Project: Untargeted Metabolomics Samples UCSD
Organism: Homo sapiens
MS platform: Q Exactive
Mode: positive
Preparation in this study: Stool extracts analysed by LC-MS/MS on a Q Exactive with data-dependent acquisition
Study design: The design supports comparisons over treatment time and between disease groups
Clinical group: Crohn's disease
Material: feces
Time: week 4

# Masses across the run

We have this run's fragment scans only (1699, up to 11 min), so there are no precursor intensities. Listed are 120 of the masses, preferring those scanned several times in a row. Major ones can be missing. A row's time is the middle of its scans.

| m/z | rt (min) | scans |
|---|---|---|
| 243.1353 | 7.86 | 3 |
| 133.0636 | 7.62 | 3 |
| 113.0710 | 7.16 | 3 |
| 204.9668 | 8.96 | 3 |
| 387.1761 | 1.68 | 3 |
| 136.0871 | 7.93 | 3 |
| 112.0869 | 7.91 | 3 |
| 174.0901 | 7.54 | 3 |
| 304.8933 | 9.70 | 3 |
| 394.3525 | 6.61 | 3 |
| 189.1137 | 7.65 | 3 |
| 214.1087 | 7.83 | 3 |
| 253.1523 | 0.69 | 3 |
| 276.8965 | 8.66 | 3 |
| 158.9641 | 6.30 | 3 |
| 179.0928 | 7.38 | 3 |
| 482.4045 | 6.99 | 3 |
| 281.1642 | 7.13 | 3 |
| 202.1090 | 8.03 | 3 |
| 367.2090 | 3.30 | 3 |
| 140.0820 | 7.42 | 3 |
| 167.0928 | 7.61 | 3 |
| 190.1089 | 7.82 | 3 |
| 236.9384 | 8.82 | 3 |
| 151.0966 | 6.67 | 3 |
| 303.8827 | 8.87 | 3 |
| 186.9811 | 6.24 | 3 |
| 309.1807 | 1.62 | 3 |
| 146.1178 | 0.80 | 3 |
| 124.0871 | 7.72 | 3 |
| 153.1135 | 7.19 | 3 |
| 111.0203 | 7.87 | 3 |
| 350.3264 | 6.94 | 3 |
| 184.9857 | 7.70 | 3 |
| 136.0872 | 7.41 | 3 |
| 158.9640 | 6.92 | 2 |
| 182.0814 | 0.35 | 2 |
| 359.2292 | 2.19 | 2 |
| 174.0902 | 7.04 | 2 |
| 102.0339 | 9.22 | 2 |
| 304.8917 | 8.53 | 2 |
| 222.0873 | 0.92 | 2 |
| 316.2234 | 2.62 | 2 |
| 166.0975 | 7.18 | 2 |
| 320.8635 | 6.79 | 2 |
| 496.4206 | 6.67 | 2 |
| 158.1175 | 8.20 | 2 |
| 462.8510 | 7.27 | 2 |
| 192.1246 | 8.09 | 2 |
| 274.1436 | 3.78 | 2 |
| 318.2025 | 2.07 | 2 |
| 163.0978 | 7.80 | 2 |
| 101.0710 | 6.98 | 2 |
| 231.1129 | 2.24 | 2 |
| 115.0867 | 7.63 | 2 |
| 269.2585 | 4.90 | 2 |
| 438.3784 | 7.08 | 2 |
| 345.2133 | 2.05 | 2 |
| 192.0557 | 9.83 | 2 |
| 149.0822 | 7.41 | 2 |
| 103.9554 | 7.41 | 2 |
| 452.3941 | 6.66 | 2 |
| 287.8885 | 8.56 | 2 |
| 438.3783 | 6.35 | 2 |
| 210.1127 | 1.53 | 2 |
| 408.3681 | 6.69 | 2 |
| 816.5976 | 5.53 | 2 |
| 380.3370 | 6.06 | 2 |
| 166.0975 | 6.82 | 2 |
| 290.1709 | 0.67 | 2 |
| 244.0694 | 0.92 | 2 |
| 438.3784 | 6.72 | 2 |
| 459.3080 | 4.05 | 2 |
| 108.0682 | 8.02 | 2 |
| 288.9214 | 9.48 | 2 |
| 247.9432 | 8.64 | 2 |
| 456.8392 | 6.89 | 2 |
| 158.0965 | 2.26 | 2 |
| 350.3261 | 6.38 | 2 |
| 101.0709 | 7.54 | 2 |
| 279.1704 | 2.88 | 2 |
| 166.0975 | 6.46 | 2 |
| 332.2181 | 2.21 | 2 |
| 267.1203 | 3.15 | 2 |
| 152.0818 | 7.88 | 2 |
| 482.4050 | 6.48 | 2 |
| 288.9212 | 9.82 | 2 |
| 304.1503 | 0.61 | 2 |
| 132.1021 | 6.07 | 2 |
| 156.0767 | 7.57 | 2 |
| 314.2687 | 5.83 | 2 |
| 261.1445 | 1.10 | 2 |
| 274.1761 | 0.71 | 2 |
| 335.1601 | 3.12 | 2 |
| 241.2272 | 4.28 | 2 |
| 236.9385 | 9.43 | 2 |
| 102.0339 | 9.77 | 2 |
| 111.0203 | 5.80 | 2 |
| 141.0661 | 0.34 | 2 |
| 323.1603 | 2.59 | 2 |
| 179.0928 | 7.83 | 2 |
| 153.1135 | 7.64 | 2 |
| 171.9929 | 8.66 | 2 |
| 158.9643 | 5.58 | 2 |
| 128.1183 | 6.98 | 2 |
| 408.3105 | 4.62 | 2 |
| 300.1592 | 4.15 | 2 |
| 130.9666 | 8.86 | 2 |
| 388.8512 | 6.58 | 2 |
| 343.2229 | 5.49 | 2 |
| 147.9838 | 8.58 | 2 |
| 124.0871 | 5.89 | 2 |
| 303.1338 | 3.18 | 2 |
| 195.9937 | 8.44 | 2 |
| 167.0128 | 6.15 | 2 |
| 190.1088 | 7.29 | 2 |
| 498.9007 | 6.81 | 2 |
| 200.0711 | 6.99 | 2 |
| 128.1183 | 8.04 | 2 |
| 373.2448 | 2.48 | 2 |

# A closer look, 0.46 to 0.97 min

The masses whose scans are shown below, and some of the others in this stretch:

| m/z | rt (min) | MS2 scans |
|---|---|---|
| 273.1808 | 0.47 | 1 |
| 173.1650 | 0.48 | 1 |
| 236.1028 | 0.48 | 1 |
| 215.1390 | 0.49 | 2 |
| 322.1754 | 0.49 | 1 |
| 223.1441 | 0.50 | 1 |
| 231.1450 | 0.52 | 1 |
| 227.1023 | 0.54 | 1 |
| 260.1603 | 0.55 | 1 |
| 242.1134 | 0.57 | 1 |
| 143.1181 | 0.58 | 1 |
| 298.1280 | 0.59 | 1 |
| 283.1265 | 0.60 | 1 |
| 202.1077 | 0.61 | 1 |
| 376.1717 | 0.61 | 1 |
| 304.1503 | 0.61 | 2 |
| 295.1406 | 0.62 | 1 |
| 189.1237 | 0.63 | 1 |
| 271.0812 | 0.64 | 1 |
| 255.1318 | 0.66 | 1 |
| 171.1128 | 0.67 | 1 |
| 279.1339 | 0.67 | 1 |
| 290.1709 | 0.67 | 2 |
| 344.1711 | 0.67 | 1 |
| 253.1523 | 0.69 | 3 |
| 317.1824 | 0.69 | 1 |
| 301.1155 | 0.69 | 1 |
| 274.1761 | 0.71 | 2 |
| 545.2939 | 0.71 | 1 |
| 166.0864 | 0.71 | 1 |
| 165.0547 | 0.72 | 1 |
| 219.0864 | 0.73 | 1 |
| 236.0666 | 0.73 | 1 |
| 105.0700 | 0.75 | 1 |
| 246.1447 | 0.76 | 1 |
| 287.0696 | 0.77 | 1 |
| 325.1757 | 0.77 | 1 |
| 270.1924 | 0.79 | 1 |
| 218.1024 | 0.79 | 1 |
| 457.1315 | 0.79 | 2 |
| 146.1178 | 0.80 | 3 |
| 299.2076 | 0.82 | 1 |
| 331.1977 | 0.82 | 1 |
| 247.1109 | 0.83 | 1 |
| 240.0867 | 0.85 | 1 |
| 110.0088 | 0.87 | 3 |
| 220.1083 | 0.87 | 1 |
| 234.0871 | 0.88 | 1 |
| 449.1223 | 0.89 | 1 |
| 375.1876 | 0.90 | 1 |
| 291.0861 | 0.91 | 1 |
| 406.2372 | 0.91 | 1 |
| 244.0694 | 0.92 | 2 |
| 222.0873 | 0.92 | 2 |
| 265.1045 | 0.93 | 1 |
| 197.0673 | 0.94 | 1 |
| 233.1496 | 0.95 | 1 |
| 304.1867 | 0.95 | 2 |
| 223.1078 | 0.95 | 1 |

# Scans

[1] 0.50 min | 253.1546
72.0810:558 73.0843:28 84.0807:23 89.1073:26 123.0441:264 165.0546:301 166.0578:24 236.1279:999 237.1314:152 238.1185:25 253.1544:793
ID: Likely N-(4-aminobutyl)-3-(3,4-dihydroxyphenyl)propanimidic acid, NCCCCNC(=O)CCc1ccc(O)c(O)c1 (C13H20N2O3, [M+H]+). (p = 0.76).
Ranked candidates for C13H20N2O3 [M+H]+: N-(4-aminobutyl)-3-(3,4-dihydroxyphenyl)propanimidic acid, NCCCCNC(=O)CCc1ccc(O)c(O)c1: 0.76 | none of these: 0.24
Assigned peaks: 72.0810 C4H10N+ | 123.0441 C7H7O2+ | 165.0546 C9H9O3+ | 236.1279 C13H18NO3+ | 253.1544 C13H21N2O3+ (precursor)

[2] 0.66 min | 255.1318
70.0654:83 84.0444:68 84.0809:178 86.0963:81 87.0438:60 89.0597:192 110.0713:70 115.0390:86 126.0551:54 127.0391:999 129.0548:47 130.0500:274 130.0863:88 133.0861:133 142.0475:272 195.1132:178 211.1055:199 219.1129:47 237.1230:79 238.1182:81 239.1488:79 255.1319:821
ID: Ion C10H20N2NaO4+, likely [M+Na]+ of C10H20N2O4; structure open. (p = 0.73).
Assigned peaks: 70.0654 C4H8N+ | 84.0444 C4H6NO+ | 84.0809 C5H10N+ | 86.0963 C5H12N+ | 87.0438 C4H7O2+ | 89.0597 C4H9O2+ | 115.0390 C5H7O3+ | 126.0551 C6H8NO2+ | 127.0391 C6H7O3+ | 129.0548 C6H9O3+ | 130.0500 C5H8NO3+ | 130.0863 C6H12NO2+ | 133.0861 C6H13O3+ | 142.0475 C4H9NNaO3+ | 195.1132 C10H15N2O2+ | 211.1055 C8H16N2NaO3+ | 255.1319 C10H20N2NaO4+ (precursor)

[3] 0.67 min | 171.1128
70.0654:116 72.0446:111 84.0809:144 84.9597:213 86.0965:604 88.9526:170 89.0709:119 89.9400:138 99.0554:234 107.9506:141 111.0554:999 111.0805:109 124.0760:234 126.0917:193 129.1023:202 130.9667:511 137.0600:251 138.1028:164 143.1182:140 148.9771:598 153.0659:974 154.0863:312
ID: Ion C8H15N2O2+, likely [M+H]+ of C8H14N2O2; structure open. (p = 0.90).
Assigned peaks: 70.0654 C4H8N+ | 72.0446 C3H6NO+ | 84.0809 C5H10N+ | 86.0965 C5H12N+ | 89.0709 C3H9N2O+ | 99.0554 C4H7N2O+ | 111.0554 C5H7N2O+ | 111.0805 C7H11O+ | 124.0760 C7H10NO+ | 126.0917 C7H12NO+ | 129.1023 C6H13N2O+ | 143.1182 C7H15N2O+ | 154.0863 C8H12NO2+

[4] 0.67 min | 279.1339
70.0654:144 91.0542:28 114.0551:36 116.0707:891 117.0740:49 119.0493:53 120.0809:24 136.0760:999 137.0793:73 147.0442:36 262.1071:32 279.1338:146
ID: Neutral formula C14H18N2O4 ([M+H]+); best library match tyrosyl-proline, SMILES N1(C(=O)C(N)Cc2ccc(O)cc2)CCCC1C(=O)O.
Assigned peaks: 70.0654 C4H8N+ pyrrolinium (proline/pyrrolidine immonium) | 91.0542 C7H7+ benzyl/tropylium | 114.0551 C5H8NO2+ | 116.0707 C5H10NO2+ | 119.0493 C8H7O+ | 120.0809 C8H10N+ phenylalanine immonium | 136.0760 C8H10NO+ tyrosine immonium | 147.0442 C9H7O2+ | 262.1071 C14H16NO4+ | 279.1338 C14H19N2O4+ (precursor)

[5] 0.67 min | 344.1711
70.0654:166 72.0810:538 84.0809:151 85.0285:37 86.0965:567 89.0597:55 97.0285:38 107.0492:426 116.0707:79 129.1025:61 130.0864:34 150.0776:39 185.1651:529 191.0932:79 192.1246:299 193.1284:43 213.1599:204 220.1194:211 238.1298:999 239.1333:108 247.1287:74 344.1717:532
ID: Small ions: 129.1025 C6H13N2O+, 116.0707 C5H10NO2+, 107.0492 C7H7O+, 89.0597 C4H9O2+, 86.0965 C5H12N+, 84.0809 C5H10N+, 72.0810 C4H10N+, 70.0654 C4H8N+. Often a marker: 86.0965 (leucine or isoleucine immonium), 84.0809 (lysine or pipecolate immonium), 70.0654 (proline immonium); isomers are possible. Ranked ion formulas (unconfirmed): C17H22N5O3+, score 0.24. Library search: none.

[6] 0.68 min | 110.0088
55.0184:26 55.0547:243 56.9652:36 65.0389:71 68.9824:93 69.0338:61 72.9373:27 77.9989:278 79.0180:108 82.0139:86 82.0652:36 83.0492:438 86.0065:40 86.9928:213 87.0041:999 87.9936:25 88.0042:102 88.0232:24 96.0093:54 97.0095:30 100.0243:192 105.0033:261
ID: Likely magnesium adduct ion: MgC3H4NO2+. A better scan would help confirm this. (p = 0.92)

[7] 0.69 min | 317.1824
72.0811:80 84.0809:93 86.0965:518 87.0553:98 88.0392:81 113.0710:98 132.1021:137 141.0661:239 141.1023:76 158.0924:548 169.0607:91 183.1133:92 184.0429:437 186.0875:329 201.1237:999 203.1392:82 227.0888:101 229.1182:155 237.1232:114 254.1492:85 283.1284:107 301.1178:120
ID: Ion C13H25N4O5+, likely [M+H]+ of C13H24N4O5; structure open. (p = 0.90).
Assigned peaks: 72.0811 C4H10N+ | 84.0809 C5H10N+ | 86.0965 C5H12N+ | 87.0553 C3H7N2O+ | 88.0392 C3H6NO2+ | 113.0710 C5H9N2O+ | 132.1021 C6H14NO2+ | 141.0661 C6H9N2O2+ | 141.1023 C7H13N2O+ | 158.0924 C6H12N3O2+ | 169.0607 C7H9N2O3+ | 183.1133 C9H15N2O2+ | 186.0875 C7H12N3O3+ | 201.1237 C9H17N2O3+ | 203.1392 C9H19N2O3+ | 229.1182 C10H17N2O4+ | 237.1232 C12H17N2O3+ | 254.1492 C12H20N3O3+

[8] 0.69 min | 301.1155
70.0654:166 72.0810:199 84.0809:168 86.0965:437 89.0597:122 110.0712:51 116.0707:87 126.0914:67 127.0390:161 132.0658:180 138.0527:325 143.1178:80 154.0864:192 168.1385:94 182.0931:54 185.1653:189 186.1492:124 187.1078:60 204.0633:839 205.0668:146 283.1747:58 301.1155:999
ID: Elutes with scan 4, and the two masses fit one molecule, C14H18N2O4, as [M+H]+ there and [M+Na]+ here. That would make the ion C14H18N2NaO4+.
Ranked candidates for C14H18N2O4 [M+Na]+: prolyltyrosine, O=C(O)C(Cc1ccc(O)cc1)NC(=O)C1CCCN1: 0.15 | tyrosyl-proline, NC(Cc1ccc(O)cc1)C(=O)N1CCCC1C(=O)O: 0.10 | none of these: 0.75
Assigned peaks: 70.0654 C4H8N+ | 72.0810 C4H10N+ | 84.0809 C5H10N+ | 86.0965 C5H12N+ | 116.0707 C5H10NO2+ | 126.0914 C7H12NO+ | 127.0390 C6H7O3+ | 132.0658 C5H10NO3+ | 138.0527 C5H9NNaO2+ | 143.1178 C7H15N2O+ | 154.0864 C8H12NO2+ | 187.1078 C8H15N2O3+ | 204.0633 C9H11NNaO3+ | 301.1155 C14H18N2NaO4+ (precursor)

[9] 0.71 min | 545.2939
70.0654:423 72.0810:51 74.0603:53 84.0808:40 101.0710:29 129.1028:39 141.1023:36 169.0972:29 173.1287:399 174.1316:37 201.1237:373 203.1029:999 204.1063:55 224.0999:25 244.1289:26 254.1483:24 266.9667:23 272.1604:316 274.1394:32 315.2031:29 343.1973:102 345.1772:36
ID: Ion C23H41N6O9+, likely [M+H]+ of C23H40N6O9; structure open. (p = 0.87).
Ranked candidates for C23H40N6O9 [M+H]+: CC(NC(=O)C(NC(=O)C(N)C(C)O)C(C)C)C(=O)NC(C)C(=O)N1CCCC1C(=O)NC(CO)C(=O)O: 0.46 | none of these: 0.54
Assigned peaks: 70.0654 C4H8N+ | 72.0810 C4H10N+ | 74.0603 C3H8NO+ | 173.1287 C8H17N2O2+ | 201.1237 C9H17N2O3+ | 203.1029 C8H15N2O4+ | 272.1604 C12H22N3O4+

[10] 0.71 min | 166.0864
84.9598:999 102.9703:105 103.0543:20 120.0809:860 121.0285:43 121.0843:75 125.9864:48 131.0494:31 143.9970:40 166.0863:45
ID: Likely Phenylalanine, NC(Cc1ccccc1)C(=O)O (C9H11NO2, [M+H]+). Much of the strong signal is not assigned to this ion.

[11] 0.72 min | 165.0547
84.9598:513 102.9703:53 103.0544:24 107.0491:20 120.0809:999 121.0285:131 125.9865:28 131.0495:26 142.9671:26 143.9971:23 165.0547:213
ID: Likely calcium adduct ion: CaC3H13N2O3+. (p = 0.57)

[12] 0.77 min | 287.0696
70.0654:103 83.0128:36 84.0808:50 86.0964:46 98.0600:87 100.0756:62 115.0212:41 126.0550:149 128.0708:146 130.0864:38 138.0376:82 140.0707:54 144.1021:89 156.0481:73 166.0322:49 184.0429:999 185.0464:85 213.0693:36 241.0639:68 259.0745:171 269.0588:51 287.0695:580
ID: The ion is C11H15N2O5S+. (p = 0.99).
Assigned peaks: 70.0654 C4H8N+ | 84.0808 C5H10N+ | 86.0964 C5H12N+ | 98.0600 C5H8NO+ | 100.0756 C5H10NO+ | 115.0212 C5H7OS+ | 126.0550 C6H8NO2+ | 128.0708 C6H10NO2+ | 138.0376 C7H8NS+ | 140.0707 C7H10NO2+ | 156.0481 C7H10NOS+ | 166.0322 C8H8NOS+ | 184.0429 C8H10NO2S+ | 241.0639 C10H13N2O3S+ | 259.0745 C10H15N2O4S+ | 269.0588 C11H13N2O4S+ | 287.0695 C11H15N2O5S+ (precursor)

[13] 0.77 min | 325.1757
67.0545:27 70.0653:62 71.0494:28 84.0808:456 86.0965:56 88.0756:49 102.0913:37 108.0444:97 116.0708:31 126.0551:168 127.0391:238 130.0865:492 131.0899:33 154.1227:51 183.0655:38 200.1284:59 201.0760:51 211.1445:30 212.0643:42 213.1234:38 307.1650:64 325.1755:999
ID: Best ion formula, uncertain: C16H25N2O5+. (p = 0.86).
Assigned peaks: 67.0545 C5H7+ | 70.0653 C4H8N+ | 71.0494 C4H7O+ | 84.0808 C5H10N+ | 86.0965 C5H12N+ | 88.0756 C4H10NO+ | 102.0913 C5H12NO+ | 108.0444 C6H6NO+ | 116.0708 C5H10NO2+ | 126.0551 C6H8NO2+ | 127.0391 C6H7O3+ | 130.0865 C6H12NO2+ | 154.1227 C9H16NO+ | 183.0655 C9H11O4+ | 200.1284 C10H18NO3+ | 201.0760 C9H13O5+ | 211.1445 C11H19N2O2+ | 213.1234 C10H17N2O3+ | 307.1650 C16H23N2O4+ | 325.1755 C16H25N2O5+ (precursor)

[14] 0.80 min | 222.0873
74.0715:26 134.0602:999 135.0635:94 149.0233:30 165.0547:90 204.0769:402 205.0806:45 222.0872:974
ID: The ion is C10H12N3O3+. (p = 0.94).
Ranked candidates for C10H11N3O3 [M+H]+: phorbatopsin B, NC1=NC(=O)C(C(O)c2ccc(O)cc2)N1: 0.17 | CN1C(=Cc2ccc(CO)o2)C(=O)N=C1N (in silico): 0.03 | none of these: 0.80
Assigned peaks: 134.0602 C8H8NO+ | 165.0547 C9H9O3+ | 204.0769 C10H10N3O2+ | 222.0872 C10H12N3O3+ (precursor)

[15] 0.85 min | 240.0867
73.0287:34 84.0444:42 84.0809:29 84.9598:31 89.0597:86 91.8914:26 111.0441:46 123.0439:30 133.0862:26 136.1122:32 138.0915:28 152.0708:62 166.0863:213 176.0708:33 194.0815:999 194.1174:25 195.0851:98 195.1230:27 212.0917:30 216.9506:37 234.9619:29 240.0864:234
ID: The ion is C11H14NO5+. (p = 1.00).
Assigned peaks: 84.0444 C4H6NO+ | 89.0597 C4H9O2+ | 111.0441 C6H7O2+ | 152.0708 C8H10NO2+ | 166.0863 C9H12NO2+ | 194.0815 C10H12NO3+ | 240.0864 C11H14NO5+ (precursor)

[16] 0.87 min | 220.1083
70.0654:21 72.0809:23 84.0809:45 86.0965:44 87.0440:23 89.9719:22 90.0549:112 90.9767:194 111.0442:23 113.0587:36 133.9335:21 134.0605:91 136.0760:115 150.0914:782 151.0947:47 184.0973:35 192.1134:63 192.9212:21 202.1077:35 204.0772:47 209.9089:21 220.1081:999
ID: Small ions: 150.0914 C9H12NO+, 136.0760 C8H10NO+, 90.0549 C3H8NO2+, 86.0965 C5H12N+, 84.0809 C5H10N+. Ranked ion formulas (unconfirmed): C11H14N3O2+, score 0.48. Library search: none.

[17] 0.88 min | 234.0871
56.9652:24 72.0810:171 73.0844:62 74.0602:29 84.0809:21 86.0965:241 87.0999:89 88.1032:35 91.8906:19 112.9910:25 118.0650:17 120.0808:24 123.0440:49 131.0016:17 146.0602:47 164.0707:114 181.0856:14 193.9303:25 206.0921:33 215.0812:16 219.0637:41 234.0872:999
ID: Losses from the precursor: CO to 206.0921. Ranked ion formulas (unconfirmed): C11H12N3O3+, score 0.72. Top candidate: [M+H]+ of C11H11N3O3. Assuming C11H12N3O3+: fragments: 206.0921 C10H12N3O2+, 164.0707 C9H10NO2+, 146.0602 C9H8NO+, 123.0440 C7H7O2+, 120.0808 C8H10N+, 118.0650 C8H8N+, 74.0602 C3H8NO+. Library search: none.

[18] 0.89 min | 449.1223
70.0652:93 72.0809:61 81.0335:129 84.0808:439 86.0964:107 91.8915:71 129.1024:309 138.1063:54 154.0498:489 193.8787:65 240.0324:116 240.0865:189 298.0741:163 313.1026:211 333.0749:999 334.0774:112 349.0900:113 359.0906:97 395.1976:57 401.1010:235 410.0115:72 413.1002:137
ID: Small ions: 154.0498 C7H8NO3+, 129.1024 C6H13N2O+, 86.0964 C5H12N+, 84.0808 C5H10N+, 81.0335 C5H5O+, 72.0809 C4H10N+, 70.0652 C4H8N+. Often a marker: 84.0808 (lysine or pipecolate immonium); isomers are possible. Ranked ion formulas (unconfirmed): C17H25N2O10S+, score 0.19. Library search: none.

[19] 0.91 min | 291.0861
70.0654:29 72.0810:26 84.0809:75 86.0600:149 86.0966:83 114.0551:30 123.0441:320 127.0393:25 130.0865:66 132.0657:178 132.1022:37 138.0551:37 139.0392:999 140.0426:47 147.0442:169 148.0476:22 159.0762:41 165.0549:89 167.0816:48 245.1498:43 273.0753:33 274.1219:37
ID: The ion is C15H15O6+. (p = 1.00).
Ranked candidates for C15H14O6 [M+H]+: epicatechin, Oc1cc(O)c2c(c1)OC(c1ccc(O)c(O)c1)C(O)C2: 0.36 | none of these: 0.64
Assigned peaks: 123.0441 C7H7O2+ | 139.0392 C7H7O3+ | 147.0442 C9H7O2+ | 165.0549 C9H9O3+

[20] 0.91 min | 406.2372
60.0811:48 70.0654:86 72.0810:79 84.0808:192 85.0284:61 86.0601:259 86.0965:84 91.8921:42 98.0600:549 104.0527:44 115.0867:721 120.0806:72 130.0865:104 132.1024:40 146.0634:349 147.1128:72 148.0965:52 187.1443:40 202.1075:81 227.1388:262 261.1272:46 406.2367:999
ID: Ranked ion formulas (unconfirmed): C18H36N3O5S+, score 0.56. Top candidate: [M+H]+ of C18H35N3O5S. Assuming C18H36N3O5S+: fragments: 261.1272 C11H21N2O3S+, 227.1388 C11H19N2O3+, 202.1075 C9H16NO4+, 187.1443 C9H19N2O2+, 148.0965 C6H14NO3+, 147.1128 C6H15N2O2+, 146.0634 C6H12NOS+, 132.1024 C6H14NO2+, 130.0865 C6H12NO2+, 120.0806 C8H10N+, 115.0867 C5H11N2O+, 104.0527 C4H10NS+, 98.0600 C5H8NO+, 86.0965 C5H12N+, 86.0601 C4H8NO+, 85.0284 C4H5O2+, 84.0808 C5H10N+, 72.0810 C4H10N+, 70.0654 C4H8N+, 60.0811 C3H10N+. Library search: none.

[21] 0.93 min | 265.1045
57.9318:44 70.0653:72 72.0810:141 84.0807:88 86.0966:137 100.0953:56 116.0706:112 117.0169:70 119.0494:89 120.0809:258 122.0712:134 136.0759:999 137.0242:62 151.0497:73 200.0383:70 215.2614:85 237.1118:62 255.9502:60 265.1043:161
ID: Ranked ion formulas (unconfirmed): C10H13N6O3+, score 0.65. Top candidate: [M+H]+ of C10H12N6O3. Assuming C10H13N6O3+: assigned product ions: 151.0497 C7H7N2O2+, 122.0712 C6H8N3+, 116.0706 C5H10NO2+, 84.0807 C5H10N+, 72.0810 C4H10N+, 70.0653 C4H8N+. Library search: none.

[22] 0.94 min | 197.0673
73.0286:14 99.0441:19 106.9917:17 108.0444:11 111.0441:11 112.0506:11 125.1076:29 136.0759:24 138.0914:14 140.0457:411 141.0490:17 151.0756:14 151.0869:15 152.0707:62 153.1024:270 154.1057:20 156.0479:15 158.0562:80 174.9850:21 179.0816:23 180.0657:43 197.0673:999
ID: Ion C7H9N4O3+, likely [M+H]+ of C7H8N4O3; structure open. (p = 0.94).
Ranked candidates for C7H8N4O3 [M+H]+: 1,7-dimethyluric acid, Cn1c(=O)[nH]c2[nH]c(=O)n(C)c2c1=O: 0.37 | 1,3-dimethyluric acid, Cn1c(=O)c2[nH]c(=O)[nH]c2n(C)c1=O: 0.05 | 1,9-dimethyluric acid, Cn1c(=O)[nH]c2c([nH]c(=O)n2C)c1=O: 0.04 | none of these: 0.54
Assigned peaks: 99.0441 C5H7O2+ | 140.0457 C5H6N3O2+ | 158.0562 C5H8N3O3+ | 197.0673 C7H9N4O3+ (precursor)

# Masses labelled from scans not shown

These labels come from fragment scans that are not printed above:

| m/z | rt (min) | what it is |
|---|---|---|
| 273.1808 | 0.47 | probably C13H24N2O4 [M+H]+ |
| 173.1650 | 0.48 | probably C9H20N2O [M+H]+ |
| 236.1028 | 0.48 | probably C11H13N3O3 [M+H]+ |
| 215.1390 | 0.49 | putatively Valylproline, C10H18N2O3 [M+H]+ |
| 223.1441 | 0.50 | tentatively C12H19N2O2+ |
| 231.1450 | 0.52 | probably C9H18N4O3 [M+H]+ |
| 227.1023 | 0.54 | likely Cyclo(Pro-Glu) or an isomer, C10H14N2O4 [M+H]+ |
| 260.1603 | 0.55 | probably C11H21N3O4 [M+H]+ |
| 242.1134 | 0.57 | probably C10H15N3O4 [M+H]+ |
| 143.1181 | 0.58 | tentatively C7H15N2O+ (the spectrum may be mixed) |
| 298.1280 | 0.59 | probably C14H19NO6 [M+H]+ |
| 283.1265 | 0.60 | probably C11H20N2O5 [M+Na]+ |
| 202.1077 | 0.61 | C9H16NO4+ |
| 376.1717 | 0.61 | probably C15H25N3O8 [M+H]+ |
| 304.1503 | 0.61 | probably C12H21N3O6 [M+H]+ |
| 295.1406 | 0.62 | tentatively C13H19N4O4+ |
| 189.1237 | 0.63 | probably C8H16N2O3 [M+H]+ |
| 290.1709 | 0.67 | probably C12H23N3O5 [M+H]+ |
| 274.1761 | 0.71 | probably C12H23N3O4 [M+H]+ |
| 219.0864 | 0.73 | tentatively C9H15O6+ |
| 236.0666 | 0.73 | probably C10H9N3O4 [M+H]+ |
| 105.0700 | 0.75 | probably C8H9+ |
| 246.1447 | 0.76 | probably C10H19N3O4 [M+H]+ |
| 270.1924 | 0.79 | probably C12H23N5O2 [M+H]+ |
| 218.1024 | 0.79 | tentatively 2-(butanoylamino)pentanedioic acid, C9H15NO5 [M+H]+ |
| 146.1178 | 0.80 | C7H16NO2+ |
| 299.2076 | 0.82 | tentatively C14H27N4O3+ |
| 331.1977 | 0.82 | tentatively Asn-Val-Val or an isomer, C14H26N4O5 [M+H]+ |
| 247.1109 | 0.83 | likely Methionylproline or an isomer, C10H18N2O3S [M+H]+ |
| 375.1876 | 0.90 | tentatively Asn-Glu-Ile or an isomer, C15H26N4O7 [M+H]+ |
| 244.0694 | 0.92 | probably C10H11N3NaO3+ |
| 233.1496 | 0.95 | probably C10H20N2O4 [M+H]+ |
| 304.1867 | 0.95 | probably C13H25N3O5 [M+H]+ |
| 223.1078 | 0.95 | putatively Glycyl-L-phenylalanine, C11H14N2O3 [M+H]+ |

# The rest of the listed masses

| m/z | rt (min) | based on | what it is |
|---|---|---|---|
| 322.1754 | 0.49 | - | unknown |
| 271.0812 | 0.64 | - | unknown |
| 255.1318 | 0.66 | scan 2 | probably C10H20N2O4 [M+Na]+ |
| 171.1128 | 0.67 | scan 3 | probably C8H14N2O2 [M+H]+ |
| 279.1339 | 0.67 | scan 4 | putatively tyrosyl-proline, C14H18N2O4 [M+H]+ |
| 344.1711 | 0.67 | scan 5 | unknown |
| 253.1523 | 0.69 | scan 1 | likely N-(4-aminobutyl)-3-(3,4-dihydroxyphenyl)propanimidic acid, C13H20N2O3 [M+H]+ |
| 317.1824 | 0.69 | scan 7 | probably C13H24N4O5 [M+H]+ |
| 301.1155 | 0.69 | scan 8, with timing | probably [M+Na]+ of the molecule that gives 279.1339 (putatively tyrosyl-proline) |
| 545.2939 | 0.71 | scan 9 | probably C23H40N6O9 [M+H]+ |
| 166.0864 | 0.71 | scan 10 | likely Phenylalanine, C9H11NO2 [M+H]+ (the spectrum may be mixed) |
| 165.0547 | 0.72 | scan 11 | probably a calcium adduct ion |
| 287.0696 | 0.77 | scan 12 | C11H15N2O5S+ |
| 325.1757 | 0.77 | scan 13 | tentatively C16H25N2O5+ |
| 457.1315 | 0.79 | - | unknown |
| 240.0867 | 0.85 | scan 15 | C11H14NO5+ |
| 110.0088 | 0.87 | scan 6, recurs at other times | probably a magnesium adduct ion (perhaps background, or a peak's tail) |
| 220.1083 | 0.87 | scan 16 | unknown |
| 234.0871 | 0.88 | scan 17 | unknown |
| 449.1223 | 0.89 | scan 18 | unknown |
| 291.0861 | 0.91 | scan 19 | C15H15O6+ |
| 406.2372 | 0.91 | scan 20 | unknown |
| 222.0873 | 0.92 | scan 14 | C10H12N3O3+ |
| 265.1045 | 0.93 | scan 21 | unknown |
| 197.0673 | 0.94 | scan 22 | probably C7H8N4O3 [M+H]+ |

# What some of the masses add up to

- At 0.67 min, 2 masses probably come from one molecule, putatively tyrosyl-proline (C14H18N2O4): 279.1339 [M+H]+ and 301.1155 [M+Na]+.